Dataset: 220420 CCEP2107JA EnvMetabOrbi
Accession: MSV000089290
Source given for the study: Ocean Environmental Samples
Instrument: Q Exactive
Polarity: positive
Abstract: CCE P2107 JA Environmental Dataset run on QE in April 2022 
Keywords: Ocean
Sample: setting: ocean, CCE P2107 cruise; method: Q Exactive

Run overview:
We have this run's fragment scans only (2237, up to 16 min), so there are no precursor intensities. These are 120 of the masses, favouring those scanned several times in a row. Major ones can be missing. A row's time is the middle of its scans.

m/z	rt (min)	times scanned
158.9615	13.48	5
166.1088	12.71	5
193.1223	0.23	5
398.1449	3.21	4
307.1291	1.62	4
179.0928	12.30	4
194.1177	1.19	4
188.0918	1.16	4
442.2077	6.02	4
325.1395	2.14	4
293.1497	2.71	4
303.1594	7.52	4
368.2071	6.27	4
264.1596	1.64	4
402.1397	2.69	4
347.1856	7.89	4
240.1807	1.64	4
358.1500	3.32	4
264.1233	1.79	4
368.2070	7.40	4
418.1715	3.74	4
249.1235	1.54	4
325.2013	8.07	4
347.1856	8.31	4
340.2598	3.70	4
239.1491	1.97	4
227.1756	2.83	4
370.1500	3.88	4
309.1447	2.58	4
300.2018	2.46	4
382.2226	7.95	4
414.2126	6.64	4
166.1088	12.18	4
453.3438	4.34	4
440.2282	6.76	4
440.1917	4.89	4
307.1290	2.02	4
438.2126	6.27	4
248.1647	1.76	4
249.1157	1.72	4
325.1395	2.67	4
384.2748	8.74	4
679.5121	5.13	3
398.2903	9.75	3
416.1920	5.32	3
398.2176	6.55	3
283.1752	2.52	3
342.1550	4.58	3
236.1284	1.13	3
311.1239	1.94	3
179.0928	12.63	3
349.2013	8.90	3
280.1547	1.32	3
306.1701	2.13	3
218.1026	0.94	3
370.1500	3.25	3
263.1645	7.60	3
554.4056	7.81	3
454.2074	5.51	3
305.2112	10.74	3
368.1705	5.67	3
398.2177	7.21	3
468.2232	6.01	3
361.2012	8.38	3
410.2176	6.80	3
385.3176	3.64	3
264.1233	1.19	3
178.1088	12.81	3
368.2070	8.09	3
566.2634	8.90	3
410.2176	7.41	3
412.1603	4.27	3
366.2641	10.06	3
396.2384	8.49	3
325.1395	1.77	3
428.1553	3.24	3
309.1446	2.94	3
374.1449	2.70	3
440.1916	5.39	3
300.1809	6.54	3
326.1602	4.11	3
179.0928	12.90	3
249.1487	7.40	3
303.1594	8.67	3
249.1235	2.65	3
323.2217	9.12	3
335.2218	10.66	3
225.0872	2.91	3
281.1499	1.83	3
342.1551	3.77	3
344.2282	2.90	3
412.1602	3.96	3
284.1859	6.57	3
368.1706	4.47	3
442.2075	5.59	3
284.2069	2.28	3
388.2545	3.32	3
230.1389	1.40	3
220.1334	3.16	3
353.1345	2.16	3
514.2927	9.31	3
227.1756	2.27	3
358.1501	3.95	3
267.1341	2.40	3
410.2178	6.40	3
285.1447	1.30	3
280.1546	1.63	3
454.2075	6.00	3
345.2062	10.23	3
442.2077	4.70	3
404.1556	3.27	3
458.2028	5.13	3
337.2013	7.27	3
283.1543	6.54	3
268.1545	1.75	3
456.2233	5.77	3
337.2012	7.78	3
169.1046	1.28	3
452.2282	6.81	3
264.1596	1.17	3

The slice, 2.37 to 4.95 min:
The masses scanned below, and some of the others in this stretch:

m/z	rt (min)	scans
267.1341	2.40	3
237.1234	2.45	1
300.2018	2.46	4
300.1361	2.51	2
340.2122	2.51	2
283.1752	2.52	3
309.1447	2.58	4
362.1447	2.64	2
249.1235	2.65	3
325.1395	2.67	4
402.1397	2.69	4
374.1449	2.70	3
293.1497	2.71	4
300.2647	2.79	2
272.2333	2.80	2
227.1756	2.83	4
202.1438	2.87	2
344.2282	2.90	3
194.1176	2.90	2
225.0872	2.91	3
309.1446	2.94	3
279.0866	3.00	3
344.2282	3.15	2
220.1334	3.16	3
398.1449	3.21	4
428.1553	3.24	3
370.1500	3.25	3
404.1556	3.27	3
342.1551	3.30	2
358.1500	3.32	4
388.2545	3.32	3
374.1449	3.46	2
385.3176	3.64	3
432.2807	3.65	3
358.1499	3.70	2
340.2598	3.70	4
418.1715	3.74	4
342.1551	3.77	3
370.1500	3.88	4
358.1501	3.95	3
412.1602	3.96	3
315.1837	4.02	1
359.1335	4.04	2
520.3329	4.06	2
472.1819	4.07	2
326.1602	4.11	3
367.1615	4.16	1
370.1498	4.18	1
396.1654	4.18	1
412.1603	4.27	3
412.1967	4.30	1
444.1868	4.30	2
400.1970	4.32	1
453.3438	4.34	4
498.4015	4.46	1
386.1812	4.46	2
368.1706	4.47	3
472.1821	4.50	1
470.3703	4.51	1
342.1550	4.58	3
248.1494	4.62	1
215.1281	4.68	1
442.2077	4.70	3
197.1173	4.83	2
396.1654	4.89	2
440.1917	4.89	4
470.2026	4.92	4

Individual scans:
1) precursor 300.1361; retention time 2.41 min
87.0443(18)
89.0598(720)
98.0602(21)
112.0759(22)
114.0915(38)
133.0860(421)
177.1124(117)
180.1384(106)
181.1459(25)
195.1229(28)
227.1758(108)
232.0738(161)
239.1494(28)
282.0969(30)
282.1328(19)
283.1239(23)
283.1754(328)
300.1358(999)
Losses from the precursor: C5H8 to 232.0738. Small ions: 114.0915 C6H12NO+, 89.0598 C4H9O2+. Often a marker: 89.0598 (polyethylene glycol unit); isomers are possible. Formula: undetermined. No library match.

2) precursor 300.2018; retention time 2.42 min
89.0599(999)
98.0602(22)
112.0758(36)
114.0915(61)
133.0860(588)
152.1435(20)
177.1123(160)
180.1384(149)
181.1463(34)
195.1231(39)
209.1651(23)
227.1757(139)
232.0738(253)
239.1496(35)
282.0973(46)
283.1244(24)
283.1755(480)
Losses from the precursor: NH3 to 283.1755. Likely Hexaethylene glycol, OCCOCCOCCOCCOCCOCCO (C12H26O7, [M+NH4]+). (p = 0.82). Class: Organooxygen compounds.
Candidates for C12H26O7 [M+NH4]+, with the chance of each:
- Hexaethylene glycol, OCCOCCOCCOCCOCCOCCO (82%)
- not listed (18%)

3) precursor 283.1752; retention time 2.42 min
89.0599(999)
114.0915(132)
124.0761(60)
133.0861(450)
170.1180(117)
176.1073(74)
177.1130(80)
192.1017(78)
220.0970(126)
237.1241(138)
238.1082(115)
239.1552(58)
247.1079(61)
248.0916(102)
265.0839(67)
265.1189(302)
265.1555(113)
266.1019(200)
Elutes with scan 2, and together they fit one molecule, C12H26O7, as [M+NH4]+ there and [M+H]+ here. Going by this scan only: Small ions: 170.1180 C9H16NO2+, 124.0761 C7H10NO+, 114.0915 C6H12NO+, 89.0599 C4H9O2+. Often a marker: 89.0599 (polyethylene glycol unit); isomers are possible. Formula: undetermined. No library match.

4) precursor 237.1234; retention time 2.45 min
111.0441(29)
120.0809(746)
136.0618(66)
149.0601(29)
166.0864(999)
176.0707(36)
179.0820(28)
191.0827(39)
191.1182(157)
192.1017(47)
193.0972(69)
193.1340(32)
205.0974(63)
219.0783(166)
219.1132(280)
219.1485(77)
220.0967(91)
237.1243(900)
Losses from the precursor: H2O to 219.1132, CH2O2 to 191.1182. Tentatively Ala-phe, CC(N)C(=O)NC(Cc1ccccc1)C(=O)O or a related isomer (C12H16N2O3, [M+H]+). (p = 0.55)

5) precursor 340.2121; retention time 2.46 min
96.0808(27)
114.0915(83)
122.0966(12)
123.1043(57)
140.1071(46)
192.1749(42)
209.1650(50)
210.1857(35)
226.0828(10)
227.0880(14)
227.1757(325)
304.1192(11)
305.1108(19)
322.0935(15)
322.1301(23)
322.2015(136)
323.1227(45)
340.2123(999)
Losses from the precursor: H2O to 322.2015. Tentative composition C18H30NO5+. This scan alone may not settle the call.

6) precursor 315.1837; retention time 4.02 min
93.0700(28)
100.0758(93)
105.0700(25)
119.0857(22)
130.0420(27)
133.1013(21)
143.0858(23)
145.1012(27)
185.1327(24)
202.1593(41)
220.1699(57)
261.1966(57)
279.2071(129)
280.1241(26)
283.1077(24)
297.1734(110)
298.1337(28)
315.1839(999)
Losses from the precursor: H2O to 297.1734, HCl to 279.2071. Small ions: 143.0858 C11H11+, 119.0857 C9H11+, 105.0700 C8H9+, 100.0758 C5H10NO+, 93.0700 C7H9+. Tentative formulas, best first: C16H28ClN2O2+ 0.17. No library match.

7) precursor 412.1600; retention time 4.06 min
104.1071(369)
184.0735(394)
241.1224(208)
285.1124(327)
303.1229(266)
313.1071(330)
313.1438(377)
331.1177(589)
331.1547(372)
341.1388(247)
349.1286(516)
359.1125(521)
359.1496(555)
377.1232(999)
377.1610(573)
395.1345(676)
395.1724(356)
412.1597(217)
Losses from the precursor: NH3 to 395.1345, H2O + NH3 to 377.1232. Small ions: 104.1071 C5H14NO+. Often a marker: 104.1071 (choline); isomers are possible. Tentative formulas, best first: C19H26NO9+ 0.83. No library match.

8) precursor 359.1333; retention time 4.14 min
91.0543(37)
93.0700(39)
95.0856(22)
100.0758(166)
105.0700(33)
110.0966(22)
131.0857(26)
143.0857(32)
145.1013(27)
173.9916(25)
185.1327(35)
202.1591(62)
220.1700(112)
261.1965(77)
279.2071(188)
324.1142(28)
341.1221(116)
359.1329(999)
Losses from the precursor: H2O to 341.1221. Small ions: 143.0857 C11H11+, 105.0700 C8H9+, 100.0758 C5H10NO+, 93.0700 C7H9+, 91.0543 C7H7+. Often a marker: 91.0543 (benzyl or tropylium); isomers are possible. Tentative formulas, best first: C16H28BrN2O2+ 0.16. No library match.

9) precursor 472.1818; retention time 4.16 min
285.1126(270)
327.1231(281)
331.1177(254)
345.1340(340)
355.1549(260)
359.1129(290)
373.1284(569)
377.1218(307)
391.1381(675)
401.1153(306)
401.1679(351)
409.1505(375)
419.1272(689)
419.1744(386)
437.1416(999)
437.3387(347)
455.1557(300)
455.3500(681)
Losses from the precursor: NH3 to 455.1557. Ion formula C21H30NO11+; adduct and structure open. (p = 0.98)

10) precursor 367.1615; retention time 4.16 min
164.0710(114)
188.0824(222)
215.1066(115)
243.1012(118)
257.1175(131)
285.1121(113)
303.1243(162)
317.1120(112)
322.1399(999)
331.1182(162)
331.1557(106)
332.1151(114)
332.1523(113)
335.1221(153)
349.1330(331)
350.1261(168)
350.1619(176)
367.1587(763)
Losses from the precursor: CH3NO to 322.1399. Formula: undetermined. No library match.

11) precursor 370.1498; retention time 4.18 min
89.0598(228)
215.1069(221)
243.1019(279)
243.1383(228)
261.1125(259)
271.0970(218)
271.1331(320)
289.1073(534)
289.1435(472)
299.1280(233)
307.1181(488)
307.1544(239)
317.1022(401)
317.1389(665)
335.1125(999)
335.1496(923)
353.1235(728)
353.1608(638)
Losses from the precursor: NH3 to 353.1235, H2O + NH3 to 335.1125. C17H24NO8+; most likely C17H20O8 as [M+NH4]+. No structure assigned. (p = 0.88)

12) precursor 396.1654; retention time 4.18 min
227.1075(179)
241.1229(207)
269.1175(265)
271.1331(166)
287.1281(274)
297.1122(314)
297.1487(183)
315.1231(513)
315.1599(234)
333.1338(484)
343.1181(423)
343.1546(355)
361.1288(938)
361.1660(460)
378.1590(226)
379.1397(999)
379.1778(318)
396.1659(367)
Losses from the precursor: NH3 to 379.1397, H2O + NH3 to 361.1288. C19H26NO8+; most likely C19H22O8 as [M+NH4]+. No structure assigned. (p = 0.89)

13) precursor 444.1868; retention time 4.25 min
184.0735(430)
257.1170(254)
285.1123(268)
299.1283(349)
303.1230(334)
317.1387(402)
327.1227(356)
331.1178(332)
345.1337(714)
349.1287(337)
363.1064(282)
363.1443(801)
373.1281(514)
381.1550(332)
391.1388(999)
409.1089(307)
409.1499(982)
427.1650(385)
Losses from the precursor: H2O + NH3 to 409.1499. Tentative formulas, best first: C20H30NO10+ 0.73. If right, neutral C20H26O10, [M+NH4]+. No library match.

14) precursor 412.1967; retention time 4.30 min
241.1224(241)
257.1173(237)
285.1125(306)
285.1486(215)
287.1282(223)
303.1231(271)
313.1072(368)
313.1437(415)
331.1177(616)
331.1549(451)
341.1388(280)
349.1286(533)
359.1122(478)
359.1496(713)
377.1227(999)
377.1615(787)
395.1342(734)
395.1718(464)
C20H30NO8+; most likely C20H26O8 as [M+NH4]+. No structure assigned. (p = 0.96)

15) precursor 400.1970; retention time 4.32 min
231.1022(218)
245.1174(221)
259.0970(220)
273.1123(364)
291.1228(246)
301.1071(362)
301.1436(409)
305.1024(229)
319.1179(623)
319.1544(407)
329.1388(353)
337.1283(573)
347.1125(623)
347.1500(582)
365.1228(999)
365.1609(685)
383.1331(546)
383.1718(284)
Losses from the precursor: NH3 to 383.1718, H2O + NH3 to 365.1609. C19H30NO8+; most likely C19H26O8 as [M+NH4]+. No structure assigned. (p = 0.95)

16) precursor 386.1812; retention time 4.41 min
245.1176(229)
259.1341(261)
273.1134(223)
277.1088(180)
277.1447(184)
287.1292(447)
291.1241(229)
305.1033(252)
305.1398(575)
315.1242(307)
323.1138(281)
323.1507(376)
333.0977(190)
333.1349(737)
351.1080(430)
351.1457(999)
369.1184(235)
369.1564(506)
C18H28NO8+; most likely C18H24O8 as [M+NH4]+. No structure assigned.

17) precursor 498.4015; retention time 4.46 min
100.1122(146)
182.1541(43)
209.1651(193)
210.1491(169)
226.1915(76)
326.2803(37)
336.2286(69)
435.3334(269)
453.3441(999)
Losses from the precursor: C2H7N to 453.3441. Small ions: 100.1122 C6H14N+. Formula: undetermined. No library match.

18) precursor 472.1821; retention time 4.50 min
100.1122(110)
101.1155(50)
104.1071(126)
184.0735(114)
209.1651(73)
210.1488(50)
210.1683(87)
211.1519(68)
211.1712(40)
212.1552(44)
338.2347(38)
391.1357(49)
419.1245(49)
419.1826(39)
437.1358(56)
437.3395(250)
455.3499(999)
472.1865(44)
C21H30NO11+; most likely C21H26O11 as [M+NH4]+. No structure assigned. Much of the strong signal is not assigned to this ion.

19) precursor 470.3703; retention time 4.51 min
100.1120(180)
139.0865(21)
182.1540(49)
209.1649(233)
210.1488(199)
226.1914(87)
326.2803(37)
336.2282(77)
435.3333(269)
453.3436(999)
Losses from the precursor: NH3 to 453.3436, H2O + NH3 to 435.3333. Tentatively O=C1CCCCC(=O)NCCCCCCNC(=O)CCCCC(=O)NCCCCCCN1 (C24H44N4O4, [M+NH4]+). (p = 0.68). Class: Lactams.
Candidates for C24H44N4O4 [M+NH4]+, with the chance of each:
- O=C1CCCCC(=O)NCCCCCCNC(=O)CCCCC(=O)NCCCCCCN1 (68%)
- not listed (32%)

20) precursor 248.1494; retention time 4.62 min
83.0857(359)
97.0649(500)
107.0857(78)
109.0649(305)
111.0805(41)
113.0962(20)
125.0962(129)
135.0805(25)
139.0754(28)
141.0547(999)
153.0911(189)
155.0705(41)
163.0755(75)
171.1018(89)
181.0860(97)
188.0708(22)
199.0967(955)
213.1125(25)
C11H22NO5+; most likely C11H18O5 as [M+NH4]+. No structure assigned. (p = 0.99)

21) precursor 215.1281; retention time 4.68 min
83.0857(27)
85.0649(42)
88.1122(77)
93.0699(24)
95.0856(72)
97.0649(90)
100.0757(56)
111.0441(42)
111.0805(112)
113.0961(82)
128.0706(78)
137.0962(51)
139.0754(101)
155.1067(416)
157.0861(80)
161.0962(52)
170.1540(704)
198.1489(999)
Losses from the precursor: C2H4O2 to 155.1067. C11H19O4+; most likely C11H18O4 as [M+H]+. No structure assigned. Much of the strong signal is not assigned to this ion.

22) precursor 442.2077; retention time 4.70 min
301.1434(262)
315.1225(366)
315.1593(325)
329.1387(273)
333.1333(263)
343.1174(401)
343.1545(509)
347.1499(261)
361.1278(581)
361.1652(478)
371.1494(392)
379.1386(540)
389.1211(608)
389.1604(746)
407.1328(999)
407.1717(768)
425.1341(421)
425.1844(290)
Losses from the precursor: H2O + NH3 to 407.1717. C21H32NO9+; most likely C21H28O9 as [M+NH4]+. No structure assigned. (p = 0.92)

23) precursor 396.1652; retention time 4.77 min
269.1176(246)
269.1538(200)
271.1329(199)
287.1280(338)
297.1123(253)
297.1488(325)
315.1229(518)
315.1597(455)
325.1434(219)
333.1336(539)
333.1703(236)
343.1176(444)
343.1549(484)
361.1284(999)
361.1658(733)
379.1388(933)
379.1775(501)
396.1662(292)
Losses from the precursor: NH3 to 379.1388, H2O + NH3 to 361.1284. C19H26NO8+; most likely C19H22O8 as [M+NH4]+. No structure assigned. (p = 0.89)

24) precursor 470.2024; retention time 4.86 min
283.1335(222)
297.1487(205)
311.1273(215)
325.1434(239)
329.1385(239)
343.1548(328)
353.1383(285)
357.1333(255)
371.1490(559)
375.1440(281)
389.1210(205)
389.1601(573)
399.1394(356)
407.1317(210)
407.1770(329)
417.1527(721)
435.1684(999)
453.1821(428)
C22H32NO10+; most likely C22H28O10 as [M+NH4]+. No structure assigned. (p = 0.95)

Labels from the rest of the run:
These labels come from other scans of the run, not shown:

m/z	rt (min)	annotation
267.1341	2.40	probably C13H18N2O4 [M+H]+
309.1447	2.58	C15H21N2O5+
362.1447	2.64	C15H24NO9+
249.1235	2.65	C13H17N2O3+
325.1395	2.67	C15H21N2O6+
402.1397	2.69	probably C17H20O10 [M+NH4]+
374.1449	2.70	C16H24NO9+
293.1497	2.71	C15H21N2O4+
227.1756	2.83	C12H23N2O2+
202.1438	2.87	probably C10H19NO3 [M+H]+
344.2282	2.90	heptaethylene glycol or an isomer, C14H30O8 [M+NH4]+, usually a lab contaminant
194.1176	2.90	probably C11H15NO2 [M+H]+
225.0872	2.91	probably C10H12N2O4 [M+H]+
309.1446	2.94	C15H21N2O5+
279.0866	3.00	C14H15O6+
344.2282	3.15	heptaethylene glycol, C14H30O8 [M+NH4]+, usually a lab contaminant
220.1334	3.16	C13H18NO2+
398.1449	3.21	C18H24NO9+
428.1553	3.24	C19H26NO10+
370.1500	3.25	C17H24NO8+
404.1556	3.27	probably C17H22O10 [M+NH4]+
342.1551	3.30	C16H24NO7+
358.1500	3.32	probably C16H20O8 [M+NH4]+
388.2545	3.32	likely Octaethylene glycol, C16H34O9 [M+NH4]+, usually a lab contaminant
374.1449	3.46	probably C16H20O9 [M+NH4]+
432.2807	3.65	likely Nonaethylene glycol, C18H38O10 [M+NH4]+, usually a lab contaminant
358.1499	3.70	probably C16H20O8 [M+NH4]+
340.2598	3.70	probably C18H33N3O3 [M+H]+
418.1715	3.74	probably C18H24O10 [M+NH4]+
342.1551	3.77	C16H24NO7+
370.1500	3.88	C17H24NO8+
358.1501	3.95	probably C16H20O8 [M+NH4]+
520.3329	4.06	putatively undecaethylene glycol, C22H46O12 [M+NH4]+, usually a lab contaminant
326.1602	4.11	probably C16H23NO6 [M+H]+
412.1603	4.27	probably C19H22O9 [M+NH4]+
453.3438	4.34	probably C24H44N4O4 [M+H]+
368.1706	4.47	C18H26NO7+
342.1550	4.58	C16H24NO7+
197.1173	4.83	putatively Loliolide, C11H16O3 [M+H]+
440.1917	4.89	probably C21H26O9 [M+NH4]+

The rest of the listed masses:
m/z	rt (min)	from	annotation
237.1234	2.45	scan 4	tentatively Ala-phe or an isomer, C12H16N2O3 [M+H]+
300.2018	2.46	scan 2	likely Hexaethylene glycol, C12H26O7 [M+NH4]+, usually a lab contaminant
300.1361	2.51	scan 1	unknown
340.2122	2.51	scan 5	tentatively C18H30NO5+
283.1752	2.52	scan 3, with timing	probably [M+H]+ of the molecule that gives 300.2018 (likely Hexaethylene glycol), usually a lab contaminant
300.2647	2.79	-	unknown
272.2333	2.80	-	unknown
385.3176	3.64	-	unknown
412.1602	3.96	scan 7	unknown
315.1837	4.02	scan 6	unknown
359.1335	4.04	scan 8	unknown
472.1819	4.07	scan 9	C21H30NO11+
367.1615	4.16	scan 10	unknown
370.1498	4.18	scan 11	probably C17H20O8 [M+NH4]+
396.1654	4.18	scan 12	probably C19H22O8 [M+NH4]+
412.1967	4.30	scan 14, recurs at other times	probably C20H26O8 [M+NH4]+ (perhaps background, or a peak's tail)
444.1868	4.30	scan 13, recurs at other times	unknown (perhaps background, or a peak's tail)
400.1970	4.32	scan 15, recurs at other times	probably C19H26O8 [M+NH4]+ (perhaps background, or a peak's tail)
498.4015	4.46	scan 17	unknown
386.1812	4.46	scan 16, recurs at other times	probably C18H24O8 [M+NH4]+ (perhaps background, or a peak's tail)
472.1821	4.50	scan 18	probably C21H26O11 [M+NH4]+ (the spectrum may be mixed)
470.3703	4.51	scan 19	tentatively O=C1CCCCC(=O)NCCCCCCNC(=O)CCCCC(=O)NCCCCCCN1, C24H44N4O4 [M+NH4]+, usually a lab contaminant
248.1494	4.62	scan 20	probably C11H18O5 [M+NH4]+
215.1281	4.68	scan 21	probably C11H18O4 [M+H]+ (the spectrum may be mixed)
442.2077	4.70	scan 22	probably C21H28O9 [M+NH4]+
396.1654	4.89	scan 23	probably C19H22O8 [M+NH4]+
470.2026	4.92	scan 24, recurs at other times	probably C22H28O10 [M+NH4]+ (perhaps background, or a peak's tail)

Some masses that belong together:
- At 2.46 min, 2 masses probably come from one molecule, likely Hexaethylene glycol (C12H26O7), usually a lab contaminant: 300.2018 [M+NH4]+ and 283.1752 [M+H]+.